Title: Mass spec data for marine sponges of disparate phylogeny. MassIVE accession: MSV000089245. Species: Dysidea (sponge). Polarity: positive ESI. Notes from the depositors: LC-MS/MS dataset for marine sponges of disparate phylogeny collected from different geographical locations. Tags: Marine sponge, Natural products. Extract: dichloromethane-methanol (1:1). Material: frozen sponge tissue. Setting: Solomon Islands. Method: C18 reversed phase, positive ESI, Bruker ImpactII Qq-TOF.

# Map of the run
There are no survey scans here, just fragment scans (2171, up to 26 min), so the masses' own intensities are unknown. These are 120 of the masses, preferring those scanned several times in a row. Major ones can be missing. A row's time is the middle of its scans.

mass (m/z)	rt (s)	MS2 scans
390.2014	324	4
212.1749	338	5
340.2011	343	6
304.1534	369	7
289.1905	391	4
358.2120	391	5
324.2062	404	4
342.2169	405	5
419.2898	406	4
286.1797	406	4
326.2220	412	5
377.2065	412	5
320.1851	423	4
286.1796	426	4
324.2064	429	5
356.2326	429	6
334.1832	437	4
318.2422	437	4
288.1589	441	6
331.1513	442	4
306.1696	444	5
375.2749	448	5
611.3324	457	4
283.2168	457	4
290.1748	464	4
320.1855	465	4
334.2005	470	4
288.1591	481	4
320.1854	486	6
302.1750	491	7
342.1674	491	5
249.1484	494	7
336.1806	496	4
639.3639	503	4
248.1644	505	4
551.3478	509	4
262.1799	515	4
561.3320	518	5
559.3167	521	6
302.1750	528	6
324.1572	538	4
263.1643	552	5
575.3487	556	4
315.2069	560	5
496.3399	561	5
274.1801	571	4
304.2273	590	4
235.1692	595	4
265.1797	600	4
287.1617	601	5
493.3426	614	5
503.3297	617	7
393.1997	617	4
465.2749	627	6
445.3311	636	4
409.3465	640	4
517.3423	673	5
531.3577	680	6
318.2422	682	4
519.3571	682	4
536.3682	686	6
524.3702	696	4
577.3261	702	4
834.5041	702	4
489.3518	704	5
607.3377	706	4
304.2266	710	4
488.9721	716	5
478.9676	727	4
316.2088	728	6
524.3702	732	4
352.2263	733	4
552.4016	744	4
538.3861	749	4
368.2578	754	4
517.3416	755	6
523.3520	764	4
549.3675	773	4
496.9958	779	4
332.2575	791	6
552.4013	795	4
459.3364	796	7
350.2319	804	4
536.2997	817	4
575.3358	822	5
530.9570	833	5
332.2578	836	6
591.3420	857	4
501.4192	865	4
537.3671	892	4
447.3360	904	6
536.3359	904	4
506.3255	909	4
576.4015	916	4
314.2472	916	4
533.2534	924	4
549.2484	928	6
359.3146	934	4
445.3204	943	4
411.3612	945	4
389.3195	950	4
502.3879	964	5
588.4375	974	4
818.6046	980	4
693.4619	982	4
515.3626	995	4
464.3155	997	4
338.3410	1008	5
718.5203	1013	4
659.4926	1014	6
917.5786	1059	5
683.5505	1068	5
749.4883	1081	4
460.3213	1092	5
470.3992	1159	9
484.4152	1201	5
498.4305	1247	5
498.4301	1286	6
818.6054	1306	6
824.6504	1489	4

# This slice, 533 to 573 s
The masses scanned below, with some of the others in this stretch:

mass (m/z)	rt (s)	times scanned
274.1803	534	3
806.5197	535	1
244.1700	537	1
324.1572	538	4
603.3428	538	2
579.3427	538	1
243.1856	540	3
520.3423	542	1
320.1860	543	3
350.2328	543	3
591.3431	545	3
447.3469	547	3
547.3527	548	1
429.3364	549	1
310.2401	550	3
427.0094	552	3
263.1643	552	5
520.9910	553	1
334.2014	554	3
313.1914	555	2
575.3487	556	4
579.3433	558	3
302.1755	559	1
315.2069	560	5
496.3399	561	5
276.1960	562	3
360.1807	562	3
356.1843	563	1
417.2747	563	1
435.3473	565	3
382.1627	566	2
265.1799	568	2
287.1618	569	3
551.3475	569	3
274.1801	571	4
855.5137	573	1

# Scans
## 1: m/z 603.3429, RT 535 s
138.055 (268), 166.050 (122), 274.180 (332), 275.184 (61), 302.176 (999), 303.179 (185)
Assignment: The ion at 302.176 would be the monomer if this is a proton-bound dimer. Ranked ion formulas (unconfirmed): C36H47N2O6+ 0.12. Fragments with one fitting formula: 138.055 C7H8NO2+.

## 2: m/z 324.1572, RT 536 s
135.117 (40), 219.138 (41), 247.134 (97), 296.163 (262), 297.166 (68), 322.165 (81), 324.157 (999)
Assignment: Best ion formula, uncertain: C18H23NNaO3+. Another ion of the same compound would help confirm this. Confidence 0.76.
Peak assignments: 324.157 C18H23NNaO3+ precursor; 296.163 C17H23NNaO2+ loss of CO; 247.134 C15H19O3+ loss of C3H4NNa; 219.138 C14H19O2+ loss of C4H4NNaO

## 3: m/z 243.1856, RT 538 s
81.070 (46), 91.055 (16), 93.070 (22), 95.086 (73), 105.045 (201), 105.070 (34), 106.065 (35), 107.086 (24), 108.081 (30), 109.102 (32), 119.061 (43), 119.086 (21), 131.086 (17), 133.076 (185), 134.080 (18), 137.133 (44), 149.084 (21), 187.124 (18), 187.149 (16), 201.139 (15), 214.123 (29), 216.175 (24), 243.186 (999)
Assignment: Ion C16H23N2+, likely [M+H]+ of C16H22N2; structure open. Confidence 0.77.
Peak assignments: 243.186 C16H23N2+ precursor; 216.175 C15H22N+ loss of HCN; 201.139 C13H17N2+ loss of C3H6; 137.133 C10H17+ loss of C6H6N2; 133.076 C8H9N2+ loss of C8H14; 131.086 C10H11+ loss of C6H12N2; 119.086 C9H11+ loss of C7H12N2; 119.061 C7H7N2+ loss of C9H16; 109.102 C8H13+ loss of C8H10N2; 108.081 C7H10N+ loss of C9H13N; 107.086 C8H11+ loss of C8H12N2; 106.065 C7H8N+ loss of C9H15N; 105.070 C8H9+ loss of C8H14N2; 105.045 C6H5N2+ loss of C10H18; 95.086 C7H11+ loss of C9H12N2; 93.070 C7H9+ loss of C9H14N2; 91.055 C7H7+ loss of C9H16N2; 81.070 C6H9+ loss of C10H14N2

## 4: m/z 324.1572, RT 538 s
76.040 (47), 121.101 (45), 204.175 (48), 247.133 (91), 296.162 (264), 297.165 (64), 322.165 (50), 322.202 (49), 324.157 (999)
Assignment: Ion C18H23NNaO3+, likely [M+Na]+ of C18H23NO3; structure open. Another ion of the same compound would help confirm this. Confidence 0.75.
Peak assignments: 324.157 C18H23NNaO3+ precursor; 296.162 C17H23NNaO2+ loss of CO; 247.133 C15H19O3+ loss of C3H4NNa; 204.175 C14H22N+ loss of C4HNaO3; 76.040 C2H6NO2+

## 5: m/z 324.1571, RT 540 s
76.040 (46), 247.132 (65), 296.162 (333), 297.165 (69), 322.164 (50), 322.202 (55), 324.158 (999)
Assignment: Ion C18H23NNaO3+, likely [M+Na]+ of C18H23NO3; structure open. Another ion of the same compound would help confirm this. Confidence 0.70.
Peak assignments: 324.158 C18H23NNaO3+ precursor; 296.162 C17H23NNaO2+ loss of CO; 247.132 C15H19O3+ loss of C3H4NNa; 76.040 C2H6NO2+

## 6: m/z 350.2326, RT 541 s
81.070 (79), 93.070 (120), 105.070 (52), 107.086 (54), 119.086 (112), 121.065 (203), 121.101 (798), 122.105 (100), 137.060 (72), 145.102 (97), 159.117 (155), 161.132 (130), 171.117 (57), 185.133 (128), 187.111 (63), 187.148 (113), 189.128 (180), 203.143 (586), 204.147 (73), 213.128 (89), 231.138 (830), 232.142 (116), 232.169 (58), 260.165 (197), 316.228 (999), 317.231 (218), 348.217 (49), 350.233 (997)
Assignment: Ion formula C20H32NO4+; adduct and structure open. Confidence 0.99.
Peak assignments: 350.233 C20H32NO4+ precursor; 260.165 C16H22NO2+ loss of C4H10O2; 232.169 C15H22NO+ loss of C5H10O3; 231.138 C15H19O2+ loss of C5H13NO2; 203.143 C14H19O+ loss of C6H13NO3; 189.128 C13H17O+ loss of C7H15NO3; 187.148 C14H19+ loss of C6H13NO4; 187.111 C13H15O+ loss of C7H17NO3; 185.133 C14H17+ loss of C6H15NO4; 171.117 C13H15+ loss of C7H17NO4; 161.132 C12H17+ loss of C8H15NO4; 159.117 C12H15+ loss of C8H17NO4; 145.102 C11H13+; 137.060 C8H9O2+; 121.065 C8H9O+; 119.086 C9H11+; 107.086 C8H11+; 105.070 C8H9+; 93.070 C7H9+; 81.070 C6H9+

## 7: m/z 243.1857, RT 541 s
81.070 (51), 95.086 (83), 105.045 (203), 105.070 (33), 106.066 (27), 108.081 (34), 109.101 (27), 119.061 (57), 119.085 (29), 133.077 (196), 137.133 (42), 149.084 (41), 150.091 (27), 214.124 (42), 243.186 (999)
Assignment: Ion C16H23N2+, likely [M+H]+ of C16H22N2; structure open. Confidence 0.76.
Peak assignments: 243.186 C16H23N2+ precursor; 137.133 C10H17+ loss of C6H6N2; 133.077 C8H9N2+ loss of C8H14; 119.085 C9H11+ loss of C7H12N2; 119.061 C7H7N2+ loss of C9H16; 109.101 C8H13+ loss of C8H10N2; 108.081 C7H10N+ loss of C9H13N; 106.066 C7H8N+ loss of C9H15N; 105.070 C8H9+ loss of C8H14N2; 105.045 C6H5N2+ loss of C10H18; 95.086 C7H11+ loss of C9H12N2; 81.070 C6H9+ loss of C10H14N2

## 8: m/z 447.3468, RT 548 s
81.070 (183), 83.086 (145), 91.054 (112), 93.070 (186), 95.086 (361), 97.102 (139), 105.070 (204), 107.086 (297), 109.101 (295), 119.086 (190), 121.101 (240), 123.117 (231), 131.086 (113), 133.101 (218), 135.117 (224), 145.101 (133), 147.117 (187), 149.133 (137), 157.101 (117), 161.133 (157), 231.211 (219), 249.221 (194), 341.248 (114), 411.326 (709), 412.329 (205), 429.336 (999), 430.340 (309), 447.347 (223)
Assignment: Ion formula C28H47O4+; adduct and structure open. Confidence 1.00. Class: Steroids and steroid derivatives.
Peak assignments: 447.347 C28H47O4+ precursor; 429.336 C28H45O3+ loss of H2O; 411.326 C28H43O2+ loss of 2 H2O; 249.221 C17H29O+ loss of C11H18O3; 231.211 C17H27+; 161.133 C12H17+; 157.101 C12H13+; 149.133 C11H17+; 147.117 C11H15+; 145.101 C11H13+; 133.101 C10H13+; 131.086 C10H11+; 123.117 C9H15+; 119.086 C9H11+; 109.101 C8H13+; 107.086 C8H11+; 105.070 C8H9+; 97.102 C7H13+; 95.086 C7H11+; 93.070 C7H9+; 91.054 C7H7+; 83.086 C6H11+; 81.070 C6H9+

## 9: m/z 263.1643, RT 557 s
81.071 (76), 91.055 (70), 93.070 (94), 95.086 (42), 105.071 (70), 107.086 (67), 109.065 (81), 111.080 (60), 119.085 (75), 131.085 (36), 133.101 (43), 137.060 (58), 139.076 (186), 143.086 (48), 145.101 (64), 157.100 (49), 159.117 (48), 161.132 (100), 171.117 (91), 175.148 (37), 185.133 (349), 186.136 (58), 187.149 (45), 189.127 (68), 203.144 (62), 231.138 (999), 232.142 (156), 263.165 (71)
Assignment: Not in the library, but it fragments like parthenolide (C=C1C(=O)OC2C1CCC(C)=CCCC1(C)OC21) offset by +14.0157 = +CH2. (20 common, 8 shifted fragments) Formula C16H22O3, [M+H]+. The link is tentative.
Peak assignments: 263.165 C16H23O3+ precursor; 231.138 C15H19O2+ loss of CH4O; 203.144 C14H19O+ loss of C2H4O2; 189.127 C13H17O+ loss of C3H6O2; 187.149 C14H19+ loss of C2H4O3; 185.133 C14H17+ loss of C2H6O3; 175.148 C13H19+ loss of C3H4O3; 171.117 C13H15+ loss of C3H8O3; 161.132 C12H17+ loss of C4H6O3; 159.117 C12H15+ loss of C4H8O3; 157.100 C12H13+ loss of C4H10O3; 145.101 C11H13+ loss of C5H10O3; 143.086 C11H11+ loss of C5H12O3; 137.060 C8H9O2+ loss of C8H14O; 133.101 C10H13+ loss of C6H10O3; 131.085 C10H11+ loss of C6H12O3; 119.085 C9H11+ loss of C7H12O3; 109.065 C7H9O+ loss of C9H14O2; 107.086 C8H11+ loss of C8H12O3; 105.071 C8H9+ loss of C8H14O3; 95.086 C7H11+ loss of C9H12O3; 93.070 C7H9+ loss of C9H14O3; 91.055 C7H7+ loss of C9H16O3; 81.071 C6H9+ loss of C10H14O3

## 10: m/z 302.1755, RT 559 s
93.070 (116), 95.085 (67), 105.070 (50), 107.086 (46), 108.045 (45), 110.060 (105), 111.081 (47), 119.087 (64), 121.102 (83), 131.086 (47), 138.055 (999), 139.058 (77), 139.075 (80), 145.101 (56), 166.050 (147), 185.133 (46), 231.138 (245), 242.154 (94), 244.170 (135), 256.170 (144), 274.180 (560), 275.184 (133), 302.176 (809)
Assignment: Ion formula C18H24NO3+; adduct and structure open. Confidence 0.98.
Peak assignments: 302.176 C18H24NO3+ precursor; 274.180 C17H24NO2+ loss of CO; 256.170 C17H22NO+ loss of CH2O2; 244.170 C16H22NO+ loss of C2H2O2; 242.154 C16H20NO+ loss of C2H4O2; 231.138 C15H19O2+ loss of C3H5NO; 185.133 C14H17+ loss of C4H7NO3; 166.050 C8H8NO3+ loss of C10H16; 145.101 C11H13+ loss of C7H11NO3; 139.075 C8H11O2+ loss of C10H13NO; 138.055 C7H8NO2+ loss of C11H16O; 131.086 C10H11+ loss of C8H13NO3; 111.081 C7H11O+ loss of C11H13NO2; 110.060 C6H8NO+ loss of C12H16O2; 108.045 C6H6NO+ loss of C12H18O2; 107.086 C8H11+ loss of C10H13NO3; 105.070 C8H9+ loss of C10H15NO3; 95.085 C7H11+; 93.070 C7H9+

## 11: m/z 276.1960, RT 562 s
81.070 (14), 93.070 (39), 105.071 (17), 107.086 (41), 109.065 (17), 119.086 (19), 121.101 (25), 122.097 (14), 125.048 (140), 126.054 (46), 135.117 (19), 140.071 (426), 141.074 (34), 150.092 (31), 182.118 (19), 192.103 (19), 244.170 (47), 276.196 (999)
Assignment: Best ion formula, uncertain: C17H26NO2+. Confidence 0.58.
Peak assignments: 276.196 C17H26NO2+ precursor; 244.170 C16H22NO+ loss of CH4O; 192.103 C11H14NO2+ loss of C6H12; 182.118 C10H16NO2+ loss of C7H10; 150.092 C9H12NO+ loss of C8H14O; 140.071 C7H10NO2+ loss of C10H16; 126.054 C6H8NO2+ loss of C11H18; 125.048 C6H7NO2+•; 119.086 C9H11+ loss of C8H15NO2; 107.086 C8H11+ loss of C9H15NO2; 93.070 C7H9+ loss of C10H17NO2

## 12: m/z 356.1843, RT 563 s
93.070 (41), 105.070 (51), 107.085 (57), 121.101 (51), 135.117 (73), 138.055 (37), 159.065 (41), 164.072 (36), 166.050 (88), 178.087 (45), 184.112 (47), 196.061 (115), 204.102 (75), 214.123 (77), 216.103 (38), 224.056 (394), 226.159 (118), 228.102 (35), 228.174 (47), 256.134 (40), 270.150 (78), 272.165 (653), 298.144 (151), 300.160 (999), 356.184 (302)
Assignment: Fragments with one fitting formula: 107.085 C8H11+, 105.070 C8H9+.

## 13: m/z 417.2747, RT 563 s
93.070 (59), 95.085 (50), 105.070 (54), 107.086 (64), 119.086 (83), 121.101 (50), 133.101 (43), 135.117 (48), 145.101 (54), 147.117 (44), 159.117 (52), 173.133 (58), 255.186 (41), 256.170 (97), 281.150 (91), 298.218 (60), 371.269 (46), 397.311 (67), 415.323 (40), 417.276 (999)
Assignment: Best ion formula, uncertain: C24H37N2O4+. Confidence 0.75.
Peak assignments: 417.276 C24H37N2O4+ precursor; 371.269 C23H35N2O2+ loss of CH2O2; 281.150 C14H21N2O4+ loss of C10H16; 256.170 C17H22NO+ loss of C7H15NO3; 255.186 C17H23N2+ loss of C7H14O4; 173.133 C13H17+; 159.117 C12H15+; 147.117 C11H15+; 145.101 C11H13+; 133.101 C10H13+; 119.086 C9H11+; 107.086 C8H11+; 105.070 C8H9+; 95.085 C7H11+; 93.070 C7H9+

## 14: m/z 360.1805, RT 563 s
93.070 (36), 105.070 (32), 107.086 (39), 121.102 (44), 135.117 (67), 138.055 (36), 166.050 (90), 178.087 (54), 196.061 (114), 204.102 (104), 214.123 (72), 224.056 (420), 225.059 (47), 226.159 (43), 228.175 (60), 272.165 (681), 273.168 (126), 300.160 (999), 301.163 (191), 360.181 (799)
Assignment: Ion C20H26NO5+, likely [M+H]+ of C20H25NO5; structure open. Confidence 0.84.
Peak assignments: 360.181 C20H26NO5+ precursor; 300.160 C18H22NO3+ loss of C2H4O2; 272.165 C17H22NO2+ loss of C3H4O3; 228.175 C16H22N+ loss of C4H4O5; 226.159 C16H20N+ loss of C4H6O5; 224.056 C10H10NO5+ loss of C10H16; 214.123 C14H16NO+ loss of C6H10O4; 204.102 C12H14NO2+ loss of C8H12O3; 196.061 C9H10NO4+ loss of C11H16O; 178.087 C10H12NO2+ loss of C10H14O3; 166.050 C8H8NO3+ loss of C12H18O2

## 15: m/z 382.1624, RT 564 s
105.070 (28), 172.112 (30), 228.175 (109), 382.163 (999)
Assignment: Elutes with scan 14, and together they fit one molecule, C20H25NO5, as [M+H]+ there and [M+Na]+ here. So this ion is probably C20H25NNaO5+.
Peak assignments: 382.163 C20H25NNaO5+ precursor; 228.175 C16H22N+ loss of C4H3NaO5; 172.112 C12H14N+; 105.070 C8H9+

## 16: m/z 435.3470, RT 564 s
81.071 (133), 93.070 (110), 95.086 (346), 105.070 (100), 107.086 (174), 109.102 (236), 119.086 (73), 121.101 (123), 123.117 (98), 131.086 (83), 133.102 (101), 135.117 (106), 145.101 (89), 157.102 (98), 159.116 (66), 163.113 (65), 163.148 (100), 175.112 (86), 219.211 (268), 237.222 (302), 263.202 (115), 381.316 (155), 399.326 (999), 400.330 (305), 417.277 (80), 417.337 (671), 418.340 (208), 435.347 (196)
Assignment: Ion formula C27H47O4+; adduct and structure open. Confidence 1.00.
Peak assignments: 435.347 C27H47O4+ precursor; 417.337 C27H45O3+ loss of H2O; 399.326 C27H43O2+ loss of 2 H2O; 381.316 C27H41O+ loss of 3 H2O; 263.202 C17H27O2+ loss of C10H20O2; 237.222 C16H29O+ loss of C11H18O3; 219.211 C16H27+; 175.112 C12H15O+; 163.148 C12H19+; 163.113 C11H15O+; 159.116 C12H15+; 157.102 C12H13+; 145.101 C11H13+; 133.102 C10H13+; 131.086 C10H11+; 123.117 C9H15+; 119.086 C9H11+; 109.102 C8H13+; 107.086 C8H11+; 105.070 C8H9+; 95.086 C7H11+; 93.070 C7H9+; 81.071 C6H9+

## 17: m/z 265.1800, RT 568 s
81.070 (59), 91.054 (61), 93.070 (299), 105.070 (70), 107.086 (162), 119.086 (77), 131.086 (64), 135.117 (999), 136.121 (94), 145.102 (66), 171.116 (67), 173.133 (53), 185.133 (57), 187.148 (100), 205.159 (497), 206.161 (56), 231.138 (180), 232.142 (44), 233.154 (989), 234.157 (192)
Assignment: Ion C16H25O3+, likely [M+H]+ of C16H24O3; structure open. Confidence 0.99.
Peak assignments: 233.154 C15H21O2+ loss of CH4O; 231.138 C15H19O2+; 205.159 C14H21O+ loss of C2H4O2; 187.148 C14H19+ loss of C2H6O3; 185.133 C14H17+; 173.133 C13H17+ loss of C3H8O3; 171.116 C13H15+; 145.102 C11H13+ loss of C5H12O3; 131.086 C10H11+ loss of C6H14O3; 119.086 C9H11+ loss of C7H14O3; 107.086 C8H11+ loss of C8H14O3; 105.070 C8H9+ loss of C8H16O3; 93.070 C7H9+ loss of C9H16O3; 91.054 C7H7+ loss of C9H18O3; 81.070 C6H9+ loss of C10H16O3
Possible structures for C16H24O3 [M+H]+ (probability): COC(=O)CCCC(=O)C12CC3CC(CC(C3)C1)C2 (in silico) (8%); methyl 3-(1-adamantyl)-2,2-dimethyl-3-oxopropanoate, COC(=O)C(C)(C)C(=O)C12CC3CC(CC(C3)C1)C2 (4%); none of these (88%)

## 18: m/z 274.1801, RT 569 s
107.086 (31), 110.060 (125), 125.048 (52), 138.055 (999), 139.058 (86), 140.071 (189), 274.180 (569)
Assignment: Best ion formula, uncertain: C17H24NO2+. Confidence 0.61.
Peak assignments: 274.180 C17H24NO2+ precursor; 140.071 C7H10NO2+ loss of C10H14; 138.055 C7H8NO2+ loss of C10H16; 110.060 C6H8NO+ loss of C11H16O

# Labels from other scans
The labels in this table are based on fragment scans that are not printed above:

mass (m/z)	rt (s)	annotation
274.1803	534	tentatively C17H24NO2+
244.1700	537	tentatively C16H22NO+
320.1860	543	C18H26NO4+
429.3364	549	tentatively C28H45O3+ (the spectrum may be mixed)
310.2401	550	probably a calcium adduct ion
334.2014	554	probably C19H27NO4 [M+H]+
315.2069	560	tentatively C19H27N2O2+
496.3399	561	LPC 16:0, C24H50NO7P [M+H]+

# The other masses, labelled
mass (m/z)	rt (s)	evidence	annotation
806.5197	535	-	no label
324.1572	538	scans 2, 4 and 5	probably C18H23NO3 [M+Na]+
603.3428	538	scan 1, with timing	probably [2M+H]+ of the molecule that gives 324.1572 (C18H23NO3)
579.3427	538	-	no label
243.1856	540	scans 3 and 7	probably C16H22N2 [M+H]+
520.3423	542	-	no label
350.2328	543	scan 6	C20H32NO4+
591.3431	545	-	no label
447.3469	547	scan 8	C28H47O4+
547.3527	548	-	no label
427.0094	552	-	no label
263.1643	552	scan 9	probably C16H22O3 [M+H]+
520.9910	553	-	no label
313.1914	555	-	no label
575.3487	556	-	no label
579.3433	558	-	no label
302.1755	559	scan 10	C18H24NO3+
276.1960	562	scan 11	tentatively C17H26NO2+
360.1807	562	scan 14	probably C20H25NO5 [M+H]+
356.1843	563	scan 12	no label
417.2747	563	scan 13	tentatively C24H37N2O4+
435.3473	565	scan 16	C27H47O4+
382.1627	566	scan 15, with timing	probably [M+Na]+ of the molecule that gives 360.1807 (C20H25NO5)
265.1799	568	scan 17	probably C16H24O3 [M+H]+
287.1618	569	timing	probably [M+Na]+ of the molecule that gives 265.1799 (C16H24O3)
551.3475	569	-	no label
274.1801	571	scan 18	tentatively C17H24NO2+
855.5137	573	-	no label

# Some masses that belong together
- At 538 s, 2 masses probably come from one molecule, C18H23NO3: 324.1572 [M+Na]+ and 603.3428 [2M+H]+.
- At 562 s, 2 masses probably come from one molecule, C20H25NO5: 360.1807 [M+H]+ and 382.1627 [M+Na]+.
- At 568 s, 2 masses probably come from one molecule, C16H24O3: 265.1799 [M+H]+ and 287.1618 [M+Na]+.